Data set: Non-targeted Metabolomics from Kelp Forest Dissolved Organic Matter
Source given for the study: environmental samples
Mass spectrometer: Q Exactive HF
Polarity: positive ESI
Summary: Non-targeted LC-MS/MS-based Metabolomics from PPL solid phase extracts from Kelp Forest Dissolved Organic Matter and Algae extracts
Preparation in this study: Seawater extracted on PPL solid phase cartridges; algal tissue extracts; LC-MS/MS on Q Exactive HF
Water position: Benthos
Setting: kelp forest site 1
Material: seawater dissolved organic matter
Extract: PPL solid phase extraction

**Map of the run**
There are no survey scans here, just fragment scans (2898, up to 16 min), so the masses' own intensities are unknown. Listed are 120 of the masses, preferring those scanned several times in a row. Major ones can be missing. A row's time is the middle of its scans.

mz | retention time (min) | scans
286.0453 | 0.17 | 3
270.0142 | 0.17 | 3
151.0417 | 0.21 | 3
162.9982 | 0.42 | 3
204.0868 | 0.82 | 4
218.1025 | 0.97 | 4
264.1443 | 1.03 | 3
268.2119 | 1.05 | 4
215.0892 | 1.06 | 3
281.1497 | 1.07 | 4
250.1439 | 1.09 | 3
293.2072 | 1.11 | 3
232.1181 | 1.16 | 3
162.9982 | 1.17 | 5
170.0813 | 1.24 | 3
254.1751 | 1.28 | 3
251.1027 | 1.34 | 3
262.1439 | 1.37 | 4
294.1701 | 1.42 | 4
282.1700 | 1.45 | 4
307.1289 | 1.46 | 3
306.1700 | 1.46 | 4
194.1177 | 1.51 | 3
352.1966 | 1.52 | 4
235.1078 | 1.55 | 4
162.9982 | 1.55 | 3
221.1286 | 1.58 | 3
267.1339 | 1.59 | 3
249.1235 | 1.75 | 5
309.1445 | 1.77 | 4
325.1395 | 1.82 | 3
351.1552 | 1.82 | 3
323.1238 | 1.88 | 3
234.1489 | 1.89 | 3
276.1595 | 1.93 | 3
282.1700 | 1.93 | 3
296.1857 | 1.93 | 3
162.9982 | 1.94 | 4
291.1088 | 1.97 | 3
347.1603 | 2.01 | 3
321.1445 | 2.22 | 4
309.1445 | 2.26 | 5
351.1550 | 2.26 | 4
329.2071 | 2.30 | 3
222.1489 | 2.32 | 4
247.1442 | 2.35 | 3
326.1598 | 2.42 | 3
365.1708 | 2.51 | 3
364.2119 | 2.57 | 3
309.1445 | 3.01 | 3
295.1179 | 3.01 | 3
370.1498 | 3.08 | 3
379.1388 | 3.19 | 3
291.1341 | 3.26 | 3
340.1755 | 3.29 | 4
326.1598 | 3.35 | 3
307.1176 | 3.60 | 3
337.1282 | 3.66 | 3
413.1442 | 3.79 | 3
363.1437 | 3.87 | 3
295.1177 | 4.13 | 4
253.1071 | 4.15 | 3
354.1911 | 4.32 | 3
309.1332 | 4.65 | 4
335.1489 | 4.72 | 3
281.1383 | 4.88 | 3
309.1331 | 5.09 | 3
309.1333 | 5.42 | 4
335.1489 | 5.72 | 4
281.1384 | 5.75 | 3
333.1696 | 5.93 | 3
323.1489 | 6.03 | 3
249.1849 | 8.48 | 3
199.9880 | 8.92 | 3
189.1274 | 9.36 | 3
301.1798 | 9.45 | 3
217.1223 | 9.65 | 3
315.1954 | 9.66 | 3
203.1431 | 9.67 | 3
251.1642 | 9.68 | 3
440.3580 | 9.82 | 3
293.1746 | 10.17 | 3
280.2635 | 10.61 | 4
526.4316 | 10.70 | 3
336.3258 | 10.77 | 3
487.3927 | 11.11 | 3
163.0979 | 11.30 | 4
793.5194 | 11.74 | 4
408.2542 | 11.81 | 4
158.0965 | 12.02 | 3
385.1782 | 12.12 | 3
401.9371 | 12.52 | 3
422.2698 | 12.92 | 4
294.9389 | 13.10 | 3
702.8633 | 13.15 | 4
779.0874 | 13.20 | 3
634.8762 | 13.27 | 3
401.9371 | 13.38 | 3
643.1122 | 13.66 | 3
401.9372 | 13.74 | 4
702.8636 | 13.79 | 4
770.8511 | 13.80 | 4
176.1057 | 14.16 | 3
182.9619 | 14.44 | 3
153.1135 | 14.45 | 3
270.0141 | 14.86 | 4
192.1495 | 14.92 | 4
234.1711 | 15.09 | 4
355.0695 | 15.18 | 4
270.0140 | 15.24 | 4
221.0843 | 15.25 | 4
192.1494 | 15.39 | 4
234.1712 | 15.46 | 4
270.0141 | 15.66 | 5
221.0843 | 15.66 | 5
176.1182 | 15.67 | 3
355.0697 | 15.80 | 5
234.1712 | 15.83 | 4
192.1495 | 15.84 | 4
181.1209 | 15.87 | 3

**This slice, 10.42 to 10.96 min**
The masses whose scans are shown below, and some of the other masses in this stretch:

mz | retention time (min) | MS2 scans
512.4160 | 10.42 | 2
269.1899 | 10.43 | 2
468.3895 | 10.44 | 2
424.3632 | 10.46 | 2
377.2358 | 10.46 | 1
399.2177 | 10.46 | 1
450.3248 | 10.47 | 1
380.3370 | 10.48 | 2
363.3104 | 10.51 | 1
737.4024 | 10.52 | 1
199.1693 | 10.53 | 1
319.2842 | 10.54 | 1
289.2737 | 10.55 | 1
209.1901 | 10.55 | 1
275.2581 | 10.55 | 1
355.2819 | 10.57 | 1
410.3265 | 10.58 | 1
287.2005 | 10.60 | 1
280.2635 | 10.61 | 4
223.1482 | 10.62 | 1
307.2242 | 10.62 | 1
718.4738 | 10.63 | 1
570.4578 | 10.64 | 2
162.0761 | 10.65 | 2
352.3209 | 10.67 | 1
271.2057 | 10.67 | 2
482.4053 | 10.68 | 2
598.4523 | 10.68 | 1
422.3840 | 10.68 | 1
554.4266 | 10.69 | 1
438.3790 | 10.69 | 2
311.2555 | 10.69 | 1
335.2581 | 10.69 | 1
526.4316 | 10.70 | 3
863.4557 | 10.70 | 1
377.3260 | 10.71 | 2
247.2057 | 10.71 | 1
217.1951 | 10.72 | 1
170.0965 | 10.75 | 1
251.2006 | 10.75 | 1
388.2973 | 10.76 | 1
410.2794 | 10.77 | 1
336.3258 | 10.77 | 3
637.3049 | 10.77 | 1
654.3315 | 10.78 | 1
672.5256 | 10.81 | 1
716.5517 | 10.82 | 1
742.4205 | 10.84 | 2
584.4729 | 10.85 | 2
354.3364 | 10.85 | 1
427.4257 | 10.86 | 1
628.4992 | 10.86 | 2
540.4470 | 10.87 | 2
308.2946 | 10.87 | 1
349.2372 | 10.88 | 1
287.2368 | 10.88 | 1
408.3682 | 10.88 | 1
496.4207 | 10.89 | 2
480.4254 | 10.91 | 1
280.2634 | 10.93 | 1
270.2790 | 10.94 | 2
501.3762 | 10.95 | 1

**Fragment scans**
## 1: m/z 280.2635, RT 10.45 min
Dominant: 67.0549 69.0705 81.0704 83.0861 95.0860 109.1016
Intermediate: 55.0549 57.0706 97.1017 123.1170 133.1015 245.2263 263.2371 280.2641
A weak lead: FA 18:2 amide, C18H33NO, [M+H]+.
Annotated peaks:
- 55.0549 C4H7+
- 57.0706 C4H9+
- 67.0549 C5H7+
- 69.0705 C5H9+
- 81.0704 C6H9+
- 83.0861 C6H11+
- 95.0860 C7H11+
- 97.1017 C7H13+
- 109.1016 C8H13+
- 123.1170 C9H15+
- 133.1015 C10H13+
- 245.2263 C18H29+
- 263.2371 C18H31O+
- 280.2641 C18H34NO+ (precursor)

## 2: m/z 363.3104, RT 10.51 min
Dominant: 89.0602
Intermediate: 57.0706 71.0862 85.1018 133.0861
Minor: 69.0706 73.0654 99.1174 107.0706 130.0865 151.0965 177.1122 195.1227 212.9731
[M+H]+, C20H42O5, CCCCCCCCCCCCOCCOCCOCCOCCO, 3,6,9,12-Tetraoxatetracosan-1-ol [level 2] Branching and double-bond position are not determined by this spectrum.
Annotated peaks:
- 57.0706 C4H9+
- 69.0706 C5H9+
- 71.0862 C5H11+
- 73.0654 C4H9O+
- 85.1018 C6H13+
- 99.1174 C7H15+
- 107.0706 C4H11O3+
- 151.0965 C6H15O4+
- 195.1227 C8H19O5+

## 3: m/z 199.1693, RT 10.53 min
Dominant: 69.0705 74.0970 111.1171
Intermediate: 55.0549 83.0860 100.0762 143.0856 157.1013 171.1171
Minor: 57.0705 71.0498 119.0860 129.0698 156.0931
Likely formula C12H22O2 ([M+H]+, ion C12H23O2+).
Annotated peaks:
- 55.0549 C4H7+
- 69.0705 C5H9+
- 71.0498 C4H7O+
- 83.0860 C6H11+
- 111.1171 C8H15+
- 119.0860 C9H11+

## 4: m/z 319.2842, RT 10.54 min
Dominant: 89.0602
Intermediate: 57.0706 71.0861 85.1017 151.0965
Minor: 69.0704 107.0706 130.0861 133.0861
Level 2: Triethylene Glycol Monododecyl Ether | C18H38O4 | [M+H]+ | CCCCCCCCCCCCOCCOCCOCCO Branching and double-bond position are not determined by this spectrum.
Annotated peaks:
- 57.0706 C4H9+
- 71.0861 C5H11+
- 85.1017 C6H13+
- 107.0706 C4H11O3+
- 151.0965 C6H15O4+

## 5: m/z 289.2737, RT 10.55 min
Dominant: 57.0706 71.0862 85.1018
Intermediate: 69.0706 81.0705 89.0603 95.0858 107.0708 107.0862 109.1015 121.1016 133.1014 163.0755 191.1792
Likely formula C17H36O3 ([M+H]+, ion C17H37O3+).
Annotated peaks:
- 57.0706 C4H9+
- 69.0706 C5H9+
- 71.0862 C5H11+
- 81.0705 C6H9+
- 85.1018 C6H13+
- 95.0858 C7H11+
- 107.0708 C4H11O3+
- 107.0862 C8H11+
- 109.1015 C8H13+
- 121.1016 C9H13+
- 191.1792 C14H23+

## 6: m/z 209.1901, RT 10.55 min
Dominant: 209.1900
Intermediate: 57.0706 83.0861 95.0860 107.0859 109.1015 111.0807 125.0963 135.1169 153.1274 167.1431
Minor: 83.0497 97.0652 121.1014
Ion formula C14H25O+; adduct and structure open.
Annotated peaks:
- 57.0706 C4H9+
- 83.0497 C5H7O+
- 83.0861 C6H11+
- 95.0860 C7H11+
- 97.0652 C6H9O+
- 107.0859 C8H11+
- 109.1015 C8H13+
- 111.0807 C7H11O+
- 121.1014 C9H13+
- 125.0963 C8H13O+
- 135.1169 C10H15+
- 153.1274 C10H17O+
- 167.1431 C11H19O+
- 209.1900 C14H25O+ (precursor)

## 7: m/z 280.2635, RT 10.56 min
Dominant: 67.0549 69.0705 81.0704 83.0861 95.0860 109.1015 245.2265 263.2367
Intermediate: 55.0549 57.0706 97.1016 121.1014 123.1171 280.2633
A weak lead: FA 18:2 amide, C18H33NO, [M+H]+.
Annotated peaks:
- 55.0549 C4H7+
- 57.0706 C4H9+
- 67.0549 C5H7+
- 69.0705 C5H9+
- 81.0704 C6H9+
- 83.0861 C6H11+
- 95.0860 C7H11+
- 97.1016 C7H13+
- 109.1015 C8H13+
- 121.1014 C9H13+
- 123.1171 C9H15+
- 245.2265 C18H29+
- 263.2367 C18H31O+
- 280.2633 C18H34NO+ (precursor)

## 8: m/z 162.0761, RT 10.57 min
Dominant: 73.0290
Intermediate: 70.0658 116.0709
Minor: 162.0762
Ion formula C6H12NO4+; adduct and structure open.
Annotated peaks:
- 70.0658 C4H8N+
- 73.0290 C3H5O2+
- 116.0709 C5H10NO2+
- 162.0762 C6H12NO4+ (precursor)

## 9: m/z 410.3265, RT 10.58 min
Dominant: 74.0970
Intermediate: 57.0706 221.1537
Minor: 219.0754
Ion formula C24H44NO4+; adduct and structure open.
Annotated peaks:
- 57.0706 C4H9+
- 74.0970 C4H12N+
- 221.1537 C14H21O2+

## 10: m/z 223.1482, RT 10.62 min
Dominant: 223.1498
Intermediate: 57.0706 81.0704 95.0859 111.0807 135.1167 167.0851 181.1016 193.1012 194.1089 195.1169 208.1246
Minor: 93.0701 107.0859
Ion formula C17H19+; adduct and structure open.
Annotated peaks:
- 57.0706 C4H9+
- 81.0704 C6H9+
- 93.0701 C7H9+
- 95.0859 C7H11+
- 107.0859 C8H11+
- 135.1167 C10H15+
- 167.0851 C13H11+
- 181.1016 C14H13+
- 193.1012 C15H13+
- 194.1089 C15H14+•
- 195.1169 C15H15+
- 208.1246 C16H16+•
- 223.1498 C17H19+ (precursor)

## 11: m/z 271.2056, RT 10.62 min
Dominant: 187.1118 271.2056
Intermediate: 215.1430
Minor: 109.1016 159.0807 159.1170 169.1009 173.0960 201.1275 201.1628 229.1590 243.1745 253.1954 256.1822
Ion formula C19H27O+; adduct and structure open.
Annotated peaks:
- 109.1016 C8H13+
- 159.0807 C11H11O+
- 159.1170 C12H15+
- 173.0960 C12H13O+
- 187.1118 C13H15O+
- 201.1275 C14H17O+
- 215.1430 C15H19O+
- 229.1590 C16H21O+
- 271.2056 C19H27O+ (precursor)

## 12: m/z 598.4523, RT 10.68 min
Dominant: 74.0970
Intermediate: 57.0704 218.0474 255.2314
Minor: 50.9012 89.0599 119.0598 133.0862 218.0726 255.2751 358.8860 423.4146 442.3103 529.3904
Ion formula C30H64NO10+; adduct and structure open.
Annotated peaks:
- 57.0704 C4H9+
- 89.0599 C4H9O2+
- 133.0862 C6H13O3+

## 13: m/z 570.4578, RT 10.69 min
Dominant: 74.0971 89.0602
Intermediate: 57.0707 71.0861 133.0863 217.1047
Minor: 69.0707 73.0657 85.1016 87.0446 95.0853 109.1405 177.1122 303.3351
Best ion formula, uncertain: C29H64NO9+.
Annotated peaks:
- 57.0707 C4H9+
- 71.0861 C5H11+
- 85.1016 C6H13+
- 87.0446 C4H7O2+
- 89.0602 C4H9O2+
- 133.0863 C6H13O3+
- 177.1122 C8H17O4+

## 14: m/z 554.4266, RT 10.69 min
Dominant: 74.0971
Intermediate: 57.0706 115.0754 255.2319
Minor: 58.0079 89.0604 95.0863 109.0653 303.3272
Ion formula C28H60NO9+; adduct and structure open.
Annotated peaks:
- 57.0706 C4H9+
- 89.0604 C4H9O2+
- 115.0754 C6H11O2+
- 255.2319 C16H31O2+

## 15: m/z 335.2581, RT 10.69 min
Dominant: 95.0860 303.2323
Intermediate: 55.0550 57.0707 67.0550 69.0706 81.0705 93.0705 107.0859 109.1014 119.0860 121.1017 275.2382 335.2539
Ion formula C21H35O3+; adduct and structure open.
Annotated peaks:
- 55.0550 C4H7+
- 57.0707 C4H9+
- 67.0550 C5H7+
- 69.0706 C5H9+
- 81.0705 C6H9+
- 93.0705 C7H9+
- 95.0860 C7H11+
- 107.0859 C8H11+
- 109.1014 C8H13+
- 119.0860 C9H11+
- 121.1017 C9H13+
- 275.2382 C19H31O+
- 303.2323 C20H31O2+

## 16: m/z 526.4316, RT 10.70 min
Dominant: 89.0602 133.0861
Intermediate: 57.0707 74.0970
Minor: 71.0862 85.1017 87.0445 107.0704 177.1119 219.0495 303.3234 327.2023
Ion formula C27H60NO8+; adduct and structure open. Likely class: Organooxygen compounds.
Annotated peaks:
- 57.0707 C4H9+
- 71.0862 C5H11+
- 327.2023 C14H31O8+

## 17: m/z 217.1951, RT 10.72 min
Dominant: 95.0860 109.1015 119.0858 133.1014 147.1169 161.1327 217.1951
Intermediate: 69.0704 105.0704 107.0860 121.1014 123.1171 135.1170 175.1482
Ion formula C16H25+; adduct and structure open.
Annotated peaks:
- 69.0704 C5H9+
- 95.0860 C7H11+
- 105.0704 C8H9+
- 107.0860 C8H11+
- 109.1015 C8H13+
- 119.0858 C9H11+
- 121.1014 C9H13+
- 123.1171 C9H15+
- 133.1014 C10H13+
- 135.1170 C10H15+
- 147.1169 C11H15+
- 161.1327 C12H17+
- 175.1482 C13H19+
- 217.1951 C16H25+ (precursor)

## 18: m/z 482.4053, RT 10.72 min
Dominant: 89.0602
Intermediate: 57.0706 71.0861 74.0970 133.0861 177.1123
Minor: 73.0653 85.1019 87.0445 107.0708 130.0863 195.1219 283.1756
Ion formula C25H56NO7+; adduct and structure open.
Annotated peaks:
- 57.0706 C4H9+
- 71.0861 C5H11+
- 85.1019 C6H13+
- 283.1756 C12H27O7+

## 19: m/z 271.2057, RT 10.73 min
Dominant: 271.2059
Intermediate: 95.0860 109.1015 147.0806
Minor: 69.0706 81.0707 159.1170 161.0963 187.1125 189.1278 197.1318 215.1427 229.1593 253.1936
Ion formula C19H27O+; adduct and structure open.
Annotated peaks:
- 69.0706 C5H9+
- 81.0707 C6H9+
- 95.0860 C7H11+
- 109.1015 C8H13+
- 147.0806 C10H11O+
- 159.1170 C12H15+
- 161.0963 C11H13O+
- 187.1125 C13H15O+
- 189.1278 C13H17O+
- 215.1427 C15H19O+
- 229.1593 C16H21O+
- 271.2059 C19H27O+ (precursor)

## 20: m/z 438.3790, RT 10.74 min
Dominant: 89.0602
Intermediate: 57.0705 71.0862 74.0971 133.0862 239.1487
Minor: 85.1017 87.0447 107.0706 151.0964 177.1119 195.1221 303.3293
Ion formula C23H52NO6+; adduct and structure open. Likely class: Organooxygen compounds.
Annotated peaks:
- 57.0705 C4H9+
- 71.0862 C5H11+
- 85.1017 C6H13+
- 151.0964 C6H15O4+
- 239.1487 C10H23O6+

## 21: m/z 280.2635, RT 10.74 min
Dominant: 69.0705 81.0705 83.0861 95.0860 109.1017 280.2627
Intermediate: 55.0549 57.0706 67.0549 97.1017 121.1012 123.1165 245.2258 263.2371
A weak lead: FA 18:2 amide, C18H33NO, [M+H]+.
Annotated peaks:
- 55.0549 C4H7+
- 57.0706 C4H9+
- 67.0549 C5H7+
- 69.0705 C5H9+
- 81.0705 C6H9+
- 83.0861 C6H11+
- 95.0860 C7H11+
- 97.1017 C7H13+
- 109.1017 C8H13+
- 121.1012 C9H13+
- 123.1165 C9H15+
- 263.2371 C18H31O+
- 280.2627 C18H34NO+ (precursor)

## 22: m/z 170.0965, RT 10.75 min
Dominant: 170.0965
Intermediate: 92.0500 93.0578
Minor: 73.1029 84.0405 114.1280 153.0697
Ion formula C12H12N+; adduct and structure open. Likely class: Benzene and substituted derivatives.
Annotated peaks:
- 92.0500 C6H6N+
- 93.0578 C6H7N+•
- 153.0697 C12H9+
- 170.0965 C12H12N+ (precursor)

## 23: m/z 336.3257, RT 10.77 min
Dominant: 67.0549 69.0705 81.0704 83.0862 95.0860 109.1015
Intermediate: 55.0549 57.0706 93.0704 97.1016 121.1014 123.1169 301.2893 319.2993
A weak lead: FA 22:2 amide, C22H41NO, [M+H]+.
Annotated peaks:
- 55.0549 C4H7+
- 57.0706 C4H9+
- 67.0549 C5H7+
- 69.0705 C5H9+
- 81.0704 C6H9+
- 83.0862 C6H11+
- 93.0704 C7H9+
- 95.0860 C7H11+
- 97.1016 C7H13+
- 109.1015 C8H13+
- 121.1014 C9H13+
- 123.1169 C9H15+
- 301.2893 C22H37+

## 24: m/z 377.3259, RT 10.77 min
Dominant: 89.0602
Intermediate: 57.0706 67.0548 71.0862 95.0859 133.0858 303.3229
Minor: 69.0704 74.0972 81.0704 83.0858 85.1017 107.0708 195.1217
[M+H]+ of C21H44O5; a weak lead is 2-[2-[2-(2-tridecoxyethoxy)ethoxy]ethoxy]ethanol, CCCCCCCCCCCCCOCCOCCOCCOCCO or something close to it. Likely class: Organooxygen compounds.
Annotated peaks:
- 57.0706 C4H9+
- 67.0548 C5H7+
- 69.0704 C5H9+
- 71.0862 C5H11+
- 81.0704 C6H9+
- 83.0858 C6H11+
- 85.1017 C6H13+
- 95.0859 C7H11+
- 107.0708 C4H11O3+

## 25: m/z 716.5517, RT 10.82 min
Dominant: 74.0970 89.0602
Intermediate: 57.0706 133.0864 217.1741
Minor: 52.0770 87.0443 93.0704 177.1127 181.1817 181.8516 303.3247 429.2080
Ion formula C36H78NO12+; adduct and structure open. Likely class: Organooxygen compounds.
Annotated peaks:
- 57.0706 C4H9+
- 87.0443 C4H7O2+
- 89.0602 C4H9O2+
- 93.0704 C7H9+
- 133.0864 C6H13O3+

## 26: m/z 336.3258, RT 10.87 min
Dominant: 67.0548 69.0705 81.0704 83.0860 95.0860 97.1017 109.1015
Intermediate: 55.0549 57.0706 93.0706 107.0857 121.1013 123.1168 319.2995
A weak lead: FA 22:2 amide, C22H41NO, [M+H]+.
Annotated peaks:
- 55.0549 C4H7+
- 57.0706 C4H9+
- 67.0548 C5H7+
- 69.0705 C5H9+
- 81.0704 C6H9+
- 83.0860 C6H11+
- 93.0706 C7H9+
- 95.0860 C7H11+
- 97.1017 C7H13+
- 107.0857 C8H11+
- 109.1015 C8H13+
- 121.1013 C9H13+
- 123.1168 C9H15+
- 319.2995 C22H39O+

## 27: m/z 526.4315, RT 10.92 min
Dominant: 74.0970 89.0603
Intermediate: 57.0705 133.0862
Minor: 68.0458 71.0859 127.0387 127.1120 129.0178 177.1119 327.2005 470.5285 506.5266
Ion formula C27H60NO8+; adduct and structure open.
Annotated peaks:
- 57.0705 C4H9+

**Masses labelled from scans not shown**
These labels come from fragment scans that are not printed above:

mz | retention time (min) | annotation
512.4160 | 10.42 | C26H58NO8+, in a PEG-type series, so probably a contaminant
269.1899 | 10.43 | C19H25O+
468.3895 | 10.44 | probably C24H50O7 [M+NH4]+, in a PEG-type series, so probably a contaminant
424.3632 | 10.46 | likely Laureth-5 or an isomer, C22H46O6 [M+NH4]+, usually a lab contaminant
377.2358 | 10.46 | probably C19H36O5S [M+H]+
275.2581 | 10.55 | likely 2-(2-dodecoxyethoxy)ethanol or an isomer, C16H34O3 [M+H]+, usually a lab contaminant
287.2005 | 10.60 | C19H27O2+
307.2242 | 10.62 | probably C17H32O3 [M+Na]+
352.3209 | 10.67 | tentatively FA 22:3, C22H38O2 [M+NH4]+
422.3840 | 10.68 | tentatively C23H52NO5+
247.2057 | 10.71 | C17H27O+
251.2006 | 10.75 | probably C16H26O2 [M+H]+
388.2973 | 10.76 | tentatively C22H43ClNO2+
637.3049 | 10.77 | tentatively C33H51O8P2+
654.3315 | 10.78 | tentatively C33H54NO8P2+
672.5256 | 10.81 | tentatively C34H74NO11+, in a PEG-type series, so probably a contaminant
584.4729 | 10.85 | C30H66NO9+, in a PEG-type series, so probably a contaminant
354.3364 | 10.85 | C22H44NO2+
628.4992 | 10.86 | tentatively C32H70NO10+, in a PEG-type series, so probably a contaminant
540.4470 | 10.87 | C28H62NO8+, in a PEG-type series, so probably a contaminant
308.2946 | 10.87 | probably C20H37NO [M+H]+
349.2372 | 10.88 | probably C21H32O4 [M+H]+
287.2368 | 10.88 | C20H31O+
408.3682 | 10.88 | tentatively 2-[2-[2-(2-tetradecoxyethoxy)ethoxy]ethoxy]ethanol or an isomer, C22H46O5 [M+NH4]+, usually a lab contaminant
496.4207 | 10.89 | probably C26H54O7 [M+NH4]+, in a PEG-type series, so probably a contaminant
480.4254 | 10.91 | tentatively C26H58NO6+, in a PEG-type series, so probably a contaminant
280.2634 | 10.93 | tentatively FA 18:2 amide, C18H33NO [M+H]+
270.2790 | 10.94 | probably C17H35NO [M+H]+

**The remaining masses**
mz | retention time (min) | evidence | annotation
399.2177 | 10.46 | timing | probably [M+Na]+ of the molecule that gives 377.2358 (C19H36O5S)
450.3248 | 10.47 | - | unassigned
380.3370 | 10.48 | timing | probably [M+NH4]+ of the molecule that gives 363.3104 (putatively 3,6,9,12-Tetraoxatetracosan-1-ol or an isomer), usually a lab contaminant
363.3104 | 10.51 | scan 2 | putatively 3,6,9,12-Tetraoxatetracosan-1-ol or an isomer, C20H42O5 [M+H]+, usually a lab contaminant
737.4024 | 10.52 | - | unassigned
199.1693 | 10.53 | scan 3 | probably C12H22O2 [M+H]+
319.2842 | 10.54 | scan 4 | putatively Triethylene Glycol Monododecyl Ether or an isomer, C18H38O4 [M+H]+, usually a lab contaminant
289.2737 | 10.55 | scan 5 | probably C17H36O3 [M+H]+
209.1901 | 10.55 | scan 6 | C14H25O+
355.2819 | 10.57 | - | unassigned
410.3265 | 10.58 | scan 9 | C24H44NO4+
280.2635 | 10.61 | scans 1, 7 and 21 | tentatively FA 18:2 amide, C18H33NO [M+H]+
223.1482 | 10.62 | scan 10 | C17H19+
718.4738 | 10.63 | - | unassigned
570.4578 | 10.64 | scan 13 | tentatively C29H64NO9+, in a PEG-type series, so probably a contaminant
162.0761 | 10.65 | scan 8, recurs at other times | C6H12NO4+ (perhaps background, or a peak's tail)
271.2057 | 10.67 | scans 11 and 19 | C19H27O+
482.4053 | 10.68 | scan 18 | C25H56NO7+, in a PEG-type series, so probably a contaminant
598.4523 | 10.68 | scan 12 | C30H64NO10+
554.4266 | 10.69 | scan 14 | C28H60NO9+
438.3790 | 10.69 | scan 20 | C23H52NO6+, in a PEG-type series, so probably a contaminant
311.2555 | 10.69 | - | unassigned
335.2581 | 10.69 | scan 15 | C21H35O3+
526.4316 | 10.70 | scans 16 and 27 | C27H60NO8+, in a PEG-type series, so probably a contaminant
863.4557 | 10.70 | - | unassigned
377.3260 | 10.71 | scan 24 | tentatively 2-[2-[2-(2-tridecoxyethoxy)ethoxy]ethoxy]ethanol or an isomer, C21H44O5 [M+H]+, usually a lab contaminant
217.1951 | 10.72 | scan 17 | C16H25+
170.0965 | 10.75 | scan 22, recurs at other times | C12H12N+ (perhaps background, or a peak's tail)
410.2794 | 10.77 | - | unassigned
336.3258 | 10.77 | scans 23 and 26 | tentatively FA 22:2 amide, C22H41NO [M+H]+, usually a lab contaminant
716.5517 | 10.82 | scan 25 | C36H78NO12+, in a PEG-type series, so probably a contaminant
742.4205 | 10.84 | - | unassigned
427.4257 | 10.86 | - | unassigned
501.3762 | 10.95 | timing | probably [M+Na]+ of the molecule that gives 496.4207 (C26H54O7), in a PEG-type series, so probably a contaminant

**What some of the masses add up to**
- At 10.46 min, 2 masses probably come from one molecule, C19H36O5S: 377.2358 [M+H]+ and 399.2177 [M+Na]+.
- At 10.51 min, 2 masses probably come from one molecule, putatively 3,6,9,12-Tetraoxatetracosan-1-ol or an isomer (C20H42O5), usually a lab contaminant: 363.3104 [M+H]+ and 380.3370 [M+NH4]+.
- At 10.89 min, 2 masses probably come from one molecule, C26H54O7, in a PEG-type series, so probably a contaminant: 496.4207 [M+NH4]+ and 501.3762 [M+Na]+.